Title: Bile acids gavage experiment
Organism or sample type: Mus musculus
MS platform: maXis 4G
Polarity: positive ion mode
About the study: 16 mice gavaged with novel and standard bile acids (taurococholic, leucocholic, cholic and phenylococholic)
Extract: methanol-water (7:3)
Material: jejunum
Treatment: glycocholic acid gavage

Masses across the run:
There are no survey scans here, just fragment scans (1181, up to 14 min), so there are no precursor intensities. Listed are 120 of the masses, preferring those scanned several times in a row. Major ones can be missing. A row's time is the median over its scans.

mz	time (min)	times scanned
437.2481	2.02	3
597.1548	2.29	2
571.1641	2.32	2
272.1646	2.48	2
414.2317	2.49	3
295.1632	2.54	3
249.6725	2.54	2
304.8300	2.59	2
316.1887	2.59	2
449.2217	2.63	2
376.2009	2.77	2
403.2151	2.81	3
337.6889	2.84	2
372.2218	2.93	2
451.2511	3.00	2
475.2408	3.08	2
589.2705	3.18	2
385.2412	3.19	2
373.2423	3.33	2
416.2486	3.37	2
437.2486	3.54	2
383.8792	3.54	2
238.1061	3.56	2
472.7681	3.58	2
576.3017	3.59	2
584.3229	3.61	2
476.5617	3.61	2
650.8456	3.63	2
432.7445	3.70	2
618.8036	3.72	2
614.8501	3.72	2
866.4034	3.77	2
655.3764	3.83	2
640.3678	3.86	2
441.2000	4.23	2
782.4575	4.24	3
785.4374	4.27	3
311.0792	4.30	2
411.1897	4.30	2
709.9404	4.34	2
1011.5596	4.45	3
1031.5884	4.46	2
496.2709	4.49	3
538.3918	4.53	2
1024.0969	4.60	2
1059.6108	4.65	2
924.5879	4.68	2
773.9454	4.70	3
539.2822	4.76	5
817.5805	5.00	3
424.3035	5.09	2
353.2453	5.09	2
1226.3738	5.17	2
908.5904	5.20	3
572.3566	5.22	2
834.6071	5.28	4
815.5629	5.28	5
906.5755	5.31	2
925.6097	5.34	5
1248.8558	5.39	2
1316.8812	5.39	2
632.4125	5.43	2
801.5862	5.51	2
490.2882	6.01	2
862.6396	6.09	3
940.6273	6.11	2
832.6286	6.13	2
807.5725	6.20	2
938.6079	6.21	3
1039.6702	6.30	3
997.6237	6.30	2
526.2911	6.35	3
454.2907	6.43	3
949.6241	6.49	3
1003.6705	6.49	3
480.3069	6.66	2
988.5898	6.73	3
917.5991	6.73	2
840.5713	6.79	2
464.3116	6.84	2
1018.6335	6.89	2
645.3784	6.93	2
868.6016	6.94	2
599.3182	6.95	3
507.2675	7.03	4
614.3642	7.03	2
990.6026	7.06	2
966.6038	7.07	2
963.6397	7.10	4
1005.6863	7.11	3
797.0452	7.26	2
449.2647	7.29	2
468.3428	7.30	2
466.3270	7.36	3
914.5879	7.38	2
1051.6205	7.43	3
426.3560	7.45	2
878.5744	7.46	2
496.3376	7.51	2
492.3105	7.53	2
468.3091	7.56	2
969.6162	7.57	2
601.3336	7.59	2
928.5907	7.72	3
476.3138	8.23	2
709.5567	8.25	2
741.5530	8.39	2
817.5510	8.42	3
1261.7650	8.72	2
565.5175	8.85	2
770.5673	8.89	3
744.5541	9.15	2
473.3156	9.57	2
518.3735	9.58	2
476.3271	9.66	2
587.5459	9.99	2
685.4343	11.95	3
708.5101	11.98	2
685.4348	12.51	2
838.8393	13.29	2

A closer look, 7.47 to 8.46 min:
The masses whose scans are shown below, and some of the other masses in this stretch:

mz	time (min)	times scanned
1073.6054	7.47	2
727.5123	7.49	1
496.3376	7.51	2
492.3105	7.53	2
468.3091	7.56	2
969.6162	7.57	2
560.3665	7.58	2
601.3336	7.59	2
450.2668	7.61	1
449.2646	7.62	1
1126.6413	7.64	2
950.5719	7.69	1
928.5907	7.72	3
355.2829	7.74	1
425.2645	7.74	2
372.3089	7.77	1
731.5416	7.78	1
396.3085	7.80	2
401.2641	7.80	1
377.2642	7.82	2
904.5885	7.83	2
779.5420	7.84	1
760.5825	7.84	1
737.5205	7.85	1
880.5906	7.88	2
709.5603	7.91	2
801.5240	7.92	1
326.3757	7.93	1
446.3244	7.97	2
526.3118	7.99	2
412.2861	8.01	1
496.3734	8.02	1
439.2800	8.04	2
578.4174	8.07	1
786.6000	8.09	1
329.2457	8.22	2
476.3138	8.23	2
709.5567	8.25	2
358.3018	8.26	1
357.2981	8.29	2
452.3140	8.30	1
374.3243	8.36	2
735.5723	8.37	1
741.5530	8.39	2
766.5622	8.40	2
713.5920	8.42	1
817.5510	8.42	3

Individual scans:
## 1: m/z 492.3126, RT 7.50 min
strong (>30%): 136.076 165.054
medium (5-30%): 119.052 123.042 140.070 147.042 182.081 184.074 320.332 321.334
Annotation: A weak lead: FA 22:6 amide of tyrosine, C31H41NO4, [M+H]+. (p = 0.69).
Peak formulas, by exact mass:
  182.081 = C9H12NO3+
  165.054 = C9H9O3+
  140.070 = C7H10NO2+
  136.076 = C8H10NO+

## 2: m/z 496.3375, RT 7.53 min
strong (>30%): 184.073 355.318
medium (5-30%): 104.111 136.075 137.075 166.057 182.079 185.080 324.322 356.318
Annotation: Composition C24H51NO7P+; not identified further. A better scan would help confirm this. (p = 0.97).
Peak formulas, by exact mass:
  356.318 = C21H42NO3+
  185.080 = C9H13O4+
  184.073 = C5H15NO4P+

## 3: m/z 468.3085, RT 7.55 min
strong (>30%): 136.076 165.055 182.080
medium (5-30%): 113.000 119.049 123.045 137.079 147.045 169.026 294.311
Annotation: Probably FA 20:4 amide of tyrosine, C29H41NO4, as [M+H]+. A better scan would help confirm this. (p = 0.71).
Peak formulas, by exact mass:
  182.080 = C9H12NO3+
  165.055 = C9H9O3+
  136.076 = C8H10NO+
  119.049 = C8H7O+

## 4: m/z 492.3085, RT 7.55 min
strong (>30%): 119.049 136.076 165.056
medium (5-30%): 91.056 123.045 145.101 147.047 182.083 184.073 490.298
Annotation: Ion C31H42NO4+, likely [M+H]+ of C31H41NO4; structure open. (p = 0.84). Class: Carboxylic acids and derivatives.
Peak formulas, by exact mass:
  165.056 = C9H9O3+
  145.101 = C11H13+
  136.076 = C8H10NO+
  123.045 = C7H7O2+
  119.049 = C8H7O+

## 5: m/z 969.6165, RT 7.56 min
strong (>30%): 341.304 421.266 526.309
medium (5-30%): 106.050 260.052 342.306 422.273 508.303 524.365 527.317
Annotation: Small ions: 106.050 C3H8NO3+. No confident formula. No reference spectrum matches.

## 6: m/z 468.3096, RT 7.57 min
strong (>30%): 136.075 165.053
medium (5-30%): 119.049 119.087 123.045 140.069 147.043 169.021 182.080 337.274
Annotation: A weak lead: FA 20:4 amide of tyrosine, C29H41NO4, [M+H]+. (p = 0.56).
Peak formulas, by exact mass:
  337.274 = C21H37O3+
  182.080 = C9H12NO3+
  147.043 = C9H7O2+
  136.075 = C8H10NO+
  123.045 = C7H7O2+
  119.049 = C8H7O+

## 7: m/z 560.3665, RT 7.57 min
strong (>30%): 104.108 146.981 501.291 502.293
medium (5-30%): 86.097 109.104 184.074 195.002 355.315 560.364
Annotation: Composition C27H56NNaO7P+; not identified further. (p = 0.99). Class: Glycerophospholipids.
Peak formulas, by exact mass:
  560.364 = C27H56NNaO7P+ precursor
  195.002 = C3H9NaO6P+
  146.981 = C2H5NaO4P+
  104.108 = C5H14NO+
  86.097 = C5H12N+

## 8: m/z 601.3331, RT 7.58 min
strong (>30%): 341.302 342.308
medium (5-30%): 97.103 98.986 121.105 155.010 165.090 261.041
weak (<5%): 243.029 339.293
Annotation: Best ion formula, uncertain: C27H54O12P+. A better scan would help confirm this.

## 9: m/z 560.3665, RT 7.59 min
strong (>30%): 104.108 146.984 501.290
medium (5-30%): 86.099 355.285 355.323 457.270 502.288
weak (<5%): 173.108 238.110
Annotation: Composition C27H56NNaO7P+; not identified further. (p = 0.99). Class: Glycerophospholipids.
Peak formulas, by exact mass:
  502.288 = C23H46NNaO7P+ (loss of C4H10)
  457.270 = C22H43NaO6P+
  355.285 = C21H39O4+
  146.984 = C4H4O4P+
  104.108 = C5H14NO+

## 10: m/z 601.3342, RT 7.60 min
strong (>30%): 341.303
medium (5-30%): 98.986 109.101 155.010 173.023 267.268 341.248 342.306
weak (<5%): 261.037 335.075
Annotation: Probably LPI 18:0, C27H53O12P, as [M+H]+. (p = 0.76).
Peak formulas, by exact mass:
  341.303 = C21H41O3+
  335.075 = C9H20O11P+
  267.268 = C18H35O+
  261.037 = C6H14O9P+
  155.010 = C3H8O5P+
  109.101 = C8H13+

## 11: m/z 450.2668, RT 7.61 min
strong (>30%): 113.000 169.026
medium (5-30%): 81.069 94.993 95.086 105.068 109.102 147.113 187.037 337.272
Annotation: Ion C22H42O7P+, likely [M+H]+ of C22H41O7P; structure open. The selected precursor is its M+1 isotope peak. (p = 0.83)

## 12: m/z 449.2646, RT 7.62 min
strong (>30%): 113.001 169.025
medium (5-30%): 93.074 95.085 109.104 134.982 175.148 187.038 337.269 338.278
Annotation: Ion C22H42O7P+, likely [M+H]+ of C22H41O7P; structure open. (p = 0.88). Class: Glycerophospholipids.
Peak formulas, by exact mass:
  187.038 = C11H7O3+
  175.148 = C13H19+
  169.025 = C4H10O5P+
  113.001 = CH6O4P+
  95.085 = C7H11+
Chance of each structure for C22H41O7P [M+H]+:
  CCCCCC=CCC=CCCCCCCCC(=O)OCC(O)COP(=O)(O)OC 0.48
  CCCCCC=CCC=CCCCCCCCC(=O)OC(CO)COP(=O)(O)OC (in silico) 0.05
  none of these 0.47

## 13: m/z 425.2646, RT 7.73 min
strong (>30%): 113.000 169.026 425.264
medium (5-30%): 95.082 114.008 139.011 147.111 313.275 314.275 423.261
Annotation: Ion C20H42O7P+, likely [M+H]+ of C20H41O7P; structure open. A better scan would help confirm this. (p = 0.71).
Peak formulas, by exact mass:
  313.275 = C19H37O3+
  169.026 = C4H10O5P+
  113.000 = CH6O4P+
Chance of each structure for C20H41O7P [M+H]+:
  CCCCCCCCCCCCCCCC(=O)OCC(O)COP(=O)(O)OC 0.31
  none of these 0.69

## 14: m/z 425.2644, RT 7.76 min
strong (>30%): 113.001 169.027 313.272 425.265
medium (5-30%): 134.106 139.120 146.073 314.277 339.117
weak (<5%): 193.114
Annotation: Ion C20H42O7P+, likely [M+H]+ of C20H41O7P; structure open. A better scan would help confirm this. (p = 0.70).
Peak formulas, by exact mass:
  425.265 = C20H42O7P+ precursor
  313.272 = C19H37O3+
  169.027 = C4H10O5P+
  113.001 = CH6O4P+
Chance of each structure for C20H41O7P [M+H]+:
  CCCCCCCCCCCCCCCC(=O)OCC(O)COP(=O)(O)OC 0.31
  none of these 0.69

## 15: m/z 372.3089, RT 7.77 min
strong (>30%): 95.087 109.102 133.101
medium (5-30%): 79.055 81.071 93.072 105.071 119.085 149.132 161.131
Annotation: Composition C21H42NO4+; not identified further.

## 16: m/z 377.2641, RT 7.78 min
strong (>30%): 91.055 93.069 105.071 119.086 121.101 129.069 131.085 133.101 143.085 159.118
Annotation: Composition C21H38NaO4+; not identified further. This ion alone may not settle the call. (p = 0.91).
Peak formulas, by exact mass:
  143.085 = C11H11+
  133.101 = C10H13+
  131.085 = C10H11+
  129.069 = C10H9+
  121.101 = C9H13+
  119.086 = C9H11+
  105.071 = C8H9+
  93.069 = C7H9+
  91.055 = C7H7+

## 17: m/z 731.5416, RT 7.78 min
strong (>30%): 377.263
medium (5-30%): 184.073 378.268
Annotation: Composition C42H76NaO8+; not identified further. A better scan would help confirm this.

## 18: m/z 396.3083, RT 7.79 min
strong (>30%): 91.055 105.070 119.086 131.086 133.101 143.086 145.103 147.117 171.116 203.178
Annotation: A weak lead: MG 20:4, C23H38O4, [M+NH4]+. (p = 0.57).
Peak formulas, by exact mass:
  203.178 = C15H23+
  147.117 = C11H15+
  143.086 = C11H11+
  133.101 = C10H13+
  131.086 = C10H11+
  119.086 = C9H11+
  105.070 = C8H9+

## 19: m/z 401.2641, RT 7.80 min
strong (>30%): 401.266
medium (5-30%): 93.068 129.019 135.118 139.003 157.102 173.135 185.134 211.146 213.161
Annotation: Elutes with scan 18, and together they fit one molecule, C23H38O4, as [M+NH4]+ there and [M+Na]+ here. So this ion is probably C23H38NaO4+.

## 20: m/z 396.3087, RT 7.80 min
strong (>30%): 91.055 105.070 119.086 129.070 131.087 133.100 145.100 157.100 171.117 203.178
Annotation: A weak lead: MG 20:4, C23H38O4, [M+NH4]+. (p = 0.57).
Peak formulas, by exact mass:
  171.117 = C13H15+
  157.100 = C12H13+
  145.100 = C11H13+
  133.100 = C10H13+
  129.070 = C10H9+
  119.086 = C9H11+
  105.070 = C8H9+

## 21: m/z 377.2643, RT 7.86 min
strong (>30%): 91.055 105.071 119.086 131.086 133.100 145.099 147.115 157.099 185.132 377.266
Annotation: Best ion formula, uncertain: C21H38NaO4+. This ion alone may not settle the call. (p = 0.87).
Peak formulas, by exact mass:
  377.266 = C21H38NaO4+ precursor
  185.132 = C14H17+
  131.086 = C10H11+
  119.086 = C9H11+
  105.071 = C8H9+
  91.055 = C7H7+

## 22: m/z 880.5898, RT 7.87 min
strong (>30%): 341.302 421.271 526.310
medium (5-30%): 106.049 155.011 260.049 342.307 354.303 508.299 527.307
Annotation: Small ions: 106.049 C3H8NO3+. No confident formula. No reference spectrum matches.

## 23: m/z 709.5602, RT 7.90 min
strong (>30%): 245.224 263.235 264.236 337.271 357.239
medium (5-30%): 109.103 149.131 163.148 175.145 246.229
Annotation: Best ion formula, uncertain: C42H77O8+. A better scan would help confirm this.

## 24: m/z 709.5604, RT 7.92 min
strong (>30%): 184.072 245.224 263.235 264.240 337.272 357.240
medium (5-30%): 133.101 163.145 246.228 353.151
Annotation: Small ions: 133.101 C10H13+. No confident formula. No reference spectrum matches.

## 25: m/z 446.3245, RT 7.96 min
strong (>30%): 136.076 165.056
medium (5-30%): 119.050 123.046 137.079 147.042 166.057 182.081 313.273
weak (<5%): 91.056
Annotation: Composition C27H44NO4+; not identified further. (p = 1.00). Class: Carboxylic acids and derivatives.
Peak formulas, by exact mass:
  313.273 = C19H37O3+
  182.081 = C9H12NO3+
  165.056 = C12H7N+•
  136.076 = C8H10NO+
  119.050 = C8H7O+

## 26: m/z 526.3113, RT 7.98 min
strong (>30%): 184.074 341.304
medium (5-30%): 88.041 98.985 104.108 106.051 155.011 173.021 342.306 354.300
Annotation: A weak lead: LPS 18:0, C24H48NO9P, [M+H]+. (p = 0.56).
Peak formulas, by exact mass:
  354.300 = C21H40NO3+
  341.304 = C21H41O3+
  184.074 = C5H15NO4P+
  173.021 = C3H10O6P+
  155.011 = C3H8O5P+
  106.051 = C3H8NO3+
  104.108 = C5H14NO+

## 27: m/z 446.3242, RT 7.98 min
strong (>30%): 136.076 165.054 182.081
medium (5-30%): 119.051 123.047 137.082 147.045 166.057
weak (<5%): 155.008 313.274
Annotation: Composition C27H44NO4+; not identified further. (p = 1.00). Class: Carboxylic acids and derivatives.
Peak formulas, by exact mass:
  182.081 = C9H12NO3+
  165.054 = C9H9O3+
  147.045 = C9H7O2+
  136.076 = C8H10NO+

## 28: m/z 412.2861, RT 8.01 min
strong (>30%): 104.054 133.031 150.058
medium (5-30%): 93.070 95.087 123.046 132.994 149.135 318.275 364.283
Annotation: A weak lead: FA 18:2 amide of methionine, C23H41NO3S, [M+H]+. (p = 0.57).
Peak formulas, by exact mass:
  364.283 = C22H38NO3+ (loss of CH4S)
  150.058 = C5H12NO2S+
  133.031 = C5H9O2S+
  104.054 = C4H10NS+
  93.070 = C7H9+

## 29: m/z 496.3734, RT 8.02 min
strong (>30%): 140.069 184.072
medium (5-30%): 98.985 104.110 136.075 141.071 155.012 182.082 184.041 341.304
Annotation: Best ion formula, uncertain: C25H55NO6P+. A better scan would help confirm this.

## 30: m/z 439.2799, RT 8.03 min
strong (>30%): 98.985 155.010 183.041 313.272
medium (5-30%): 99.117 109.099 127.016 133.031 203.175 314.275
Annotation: Tentatively CCCCCCCCCCCCCCCC(=O)OCC(O)COP(=O)(O)OCC or a related isomer (C21H43O7P, [M+H]+). (p = 0.70). Class: Glycerophospholipids.
Peak formulas, by exact mass:
  183.041 = C5H12O5P+
  155.010 = C3H8O5P+
  127.016 = C2H8O4P+
  99.117 = C7H15+
  98.985 = H4O4P+

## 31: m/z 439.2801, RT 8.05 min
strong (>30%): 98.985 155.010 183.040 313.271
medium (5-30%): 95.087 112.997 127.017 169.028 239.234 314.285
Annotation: Tentatively CCCCCCCCCCCCCCCC(=O)OCC(O)COP(=O)(O)OCC or a related isomer (C21H43O7P, [M+H]+). (p = 0.67). Class: Glycerophospholipids. A better scan would help confirm this.
Peak formulas, by exact mass:
  155.010 = C3H8O5P+
  98.985 = H4O4P+

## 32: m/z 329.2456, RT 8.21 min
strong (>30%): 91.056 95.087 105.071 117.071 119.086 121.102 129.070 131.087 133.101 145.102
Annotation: Composition C22H33O2+; not identified further. (p = 1.00).
Peak formulas, by exact mass:
  145.102 = C11H13+
  133.101 = C10H13+
  129.070 = C10H9+
  121.102 = C9H13+
  119.086 = C9H11+
  117.071 = C9H9+
  105.071 = C8H9+

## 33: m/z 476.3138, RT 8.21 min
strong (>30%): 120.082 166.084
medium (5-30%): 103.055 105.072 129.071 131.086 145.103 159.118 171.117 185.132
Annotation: Probably FA 22:6 amide of phenylalanine, C31H41NO3, as [M+H]+. A better scan would help confirm this. (p = 0.71).
Peak formulas, by exact mass:
  185.132 = C14H17+
  171.117 = C13H15+
  159.118 = C12H15+
  131.086 = C10H11+
  120.082 = C8H10N+
  103.055 = C8H7+

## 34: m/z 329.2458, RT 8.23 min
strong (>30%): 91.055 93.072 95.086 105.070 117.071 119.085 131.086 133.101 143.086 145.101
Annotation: A weak lead: FA 22:6, C22H32O2, [M+H]+. (p = 0.56).
Peak formulas, by exact mass:
  145.101 = C11H13+
  143.086 = C11H11+
  133.101 = C10H13+
  131.086 = C10H11+
  119.085 = C9H11+
  117.071 = C9H9+
  105.070 = C8H9+
  95.086 = C7H11+
  91.055 = C7H7+

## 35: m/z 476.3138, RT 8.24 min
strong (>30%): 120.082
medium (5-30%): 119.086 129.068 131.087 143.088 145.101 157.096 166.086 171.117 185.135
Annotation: Composition C31H42NO3+; not identified further. A better scan would help confirm this.

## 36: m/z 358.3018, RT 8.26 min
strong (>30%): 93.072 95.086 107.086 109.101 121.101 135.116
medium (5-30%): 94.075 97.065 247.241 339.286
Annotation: Probably MG 18:1, C21H40O4, as [M+H]+. The selected precursor is its M+1 isotope peak. (p = 0.79)

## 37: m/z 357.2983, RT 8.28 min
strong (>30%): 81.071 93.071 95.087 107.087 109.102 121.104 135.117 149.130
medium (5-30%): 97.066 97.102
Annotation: Composition C21H41O4+; not identified further. A better scan would help confirm this.

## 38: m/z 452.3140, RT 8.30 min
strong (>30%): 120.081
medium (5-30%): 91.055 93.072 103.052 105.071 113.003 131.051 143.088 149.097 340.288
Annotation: Ion C29H42NO3+, likely [M+H]+ of C29H41NO3; structure open. (p = 0.80).
Peak formulas, by exact mass:
  149.097 = C10H13O+
  120.081 = C8H10N+
  105.071 = C8H9+
  91.055 = C7H7+
Chance of each structure for C29H41NO3 [M+H]+:
  O=C(CCCCCCCCCCCCCc1ccccc1)NC(Cc1ccccc1)C(=O)O (in silico) 0.20
  none of these 0.80

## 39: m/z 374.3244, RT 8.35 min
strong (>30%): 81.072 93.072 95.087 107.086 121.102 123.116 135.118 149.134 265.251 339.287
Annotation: Probably MG 18:1, C21H40O4, as [M+NH4]+.

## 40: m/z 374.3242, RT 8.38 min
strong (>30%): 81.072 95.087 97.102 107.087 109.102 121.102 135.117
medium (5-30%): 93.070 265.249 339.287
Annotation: Probably MG 18:1, C21H40O4, as [M+NH4]+.

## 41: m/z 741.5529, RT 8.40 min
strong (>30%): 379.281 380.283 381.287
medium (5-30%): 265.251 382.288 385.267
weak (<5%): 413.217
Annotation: Ranked ion formulas (unconfirmed): C41H78N2O7P+ 0.10. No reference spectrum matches.

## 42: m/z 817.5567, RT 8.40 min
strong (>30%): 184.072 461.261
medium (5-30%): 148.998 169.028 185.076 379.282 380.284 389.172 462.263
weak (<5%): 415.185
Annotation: Best ion formula, uncertain: C47H79NO8P+. The selected precursor is its M+1 isotope peak.

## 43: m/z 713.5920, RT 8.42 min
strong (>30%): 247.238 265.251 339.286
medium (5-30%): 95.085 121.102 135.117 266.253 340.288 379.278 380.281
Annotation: Appears at about the same time as scan 39, and the two masses fit one molecule, C21H40O4, as [M+NH4]+ there and [2M+H]+ here. The ion is then C42H81O8+.

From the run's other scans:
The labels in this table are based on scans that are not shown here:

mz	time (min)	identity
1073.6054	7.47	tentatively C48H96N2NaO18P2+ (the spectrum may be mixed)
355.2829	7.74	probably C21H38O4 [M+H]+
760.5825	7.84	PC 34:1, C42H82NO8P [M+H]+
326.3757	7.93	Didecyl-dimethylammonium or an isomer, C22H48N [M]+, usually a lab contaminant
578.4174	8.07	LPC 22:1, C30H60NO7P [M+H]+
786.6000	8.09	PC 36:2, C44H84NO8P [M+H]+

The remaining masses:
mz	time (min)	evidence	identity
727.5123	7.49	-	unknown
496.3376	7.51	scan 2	probably C24H51NO7P+
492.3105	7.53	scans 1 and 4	tentatively FA 22:6 amide of tyrosine, C31H41NO4 [M+H]+
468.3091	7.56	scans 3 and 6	likely FA 20:4 amide of tyrosine, C29H41NO4 [M+H]+
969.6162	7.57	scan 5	unknown
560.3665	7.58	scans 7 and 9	C27H56NNaO7P+
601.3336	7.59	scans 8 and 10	likely LPI 18:0, C27H53O12P [M+H]+
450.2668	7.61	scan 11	perhaps an isotope peak of C22H42O7P+
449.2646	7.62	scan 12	probably C22H41O7P [M+H]+
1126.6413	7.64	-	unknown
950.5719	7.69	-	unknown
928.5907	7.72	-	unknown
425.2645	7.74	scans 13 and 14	probably C20H41O7P [M+H]+
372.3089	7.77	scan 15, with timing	probably [M+NH4]+ of the molecule that gives 355.2829 (C21H38O4)
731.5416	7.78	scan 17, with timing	probably [2M+Na]+ of the molecule that gives 355.2829 (C21H38O4)
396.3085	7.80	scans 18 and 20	tentatively MG 20:4, C23H38O4 [M+NH4]+
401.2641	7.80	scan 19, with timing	probably [M+Na]+ of the molecule that gives 396.3085 (tentatively MG 20:4)
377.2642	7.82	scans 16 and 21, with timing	probably [M+Na]+ of the molecule that gives 355.2829 (C21H38O4)
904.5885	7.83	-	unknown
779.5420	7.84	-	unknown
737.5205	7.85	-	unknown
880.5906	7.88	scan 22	unknown
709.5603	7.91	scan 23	tentatively C42H77O8+
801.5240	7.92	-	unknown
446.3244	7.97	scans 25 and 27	C27H44NO4+
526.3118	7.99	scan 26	tentatively LPS 18:0, C24H48NO9P [M+H]+
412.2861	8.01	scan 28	tentatively FA 18:2 amide of methionine, C23H41NO3S [M+H]+
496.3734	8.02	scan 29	tentatively C25H55NO6P+
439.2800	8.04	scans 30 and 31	tentatively CCCCCCCCCCCCCCCC(=O)OCC(O)COP(=O)(O)OCC or an isomer, C21H43O7P [M+H]+
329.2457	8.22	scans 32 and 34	tentatively FA 22:6, C22H32O2 [M+H]+
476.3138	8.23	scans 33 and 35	likely FA 22:6 amide of phenylalanine, C31H41NO3 [M+H]+
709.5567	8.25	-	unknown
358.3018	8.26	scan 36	perhaps an isotope peak of C21H41O4+
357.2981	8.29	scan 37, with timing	probably [M+H]+ of the molecule that gives 374.3243 (likely MG 18:1)
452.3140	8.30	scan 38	probably C29H41NO3 [M+H]+
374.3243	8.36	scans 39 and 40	likely MG 18:1, C21H40O4 [M+NH4]+
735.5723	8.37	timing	probably [2M+Na]+ of the molecule that gives 374.3243 (likely MG 18:1)
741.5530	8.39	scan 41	unknown
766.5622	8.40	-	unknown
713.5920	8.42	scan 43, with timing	probably [2M+H]+ of the molecule that gives 374.3243 (likely MG 18:1)
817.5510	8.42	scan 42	perhaps an isotope peak of C47H79NO8P+

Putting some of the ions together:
- At 7.74 min, 4 masses probably come from one molecule, C21H38O4: 355.2829 [M+H]+, 377.2642 [M+Na]+, 372.3089 [M+NH4]+ and 731.5416 [2M+Na]+.
- At 7.80 min, 2 masses probably come from one molecule, tentatively MG 20:4 (C23H38O4): 396.3085 [M+NH4]+ and 401.2641 [M+Na]+.
- At 8.36 min, 4 masses probably come from one molecule, likely MG 18:1 (C21H40O4): 374.3243 [M+NH4]+, 357.2981 [M+H]+, 713.5920 [2M+H]+ and 735.5723 [2M+Na]+.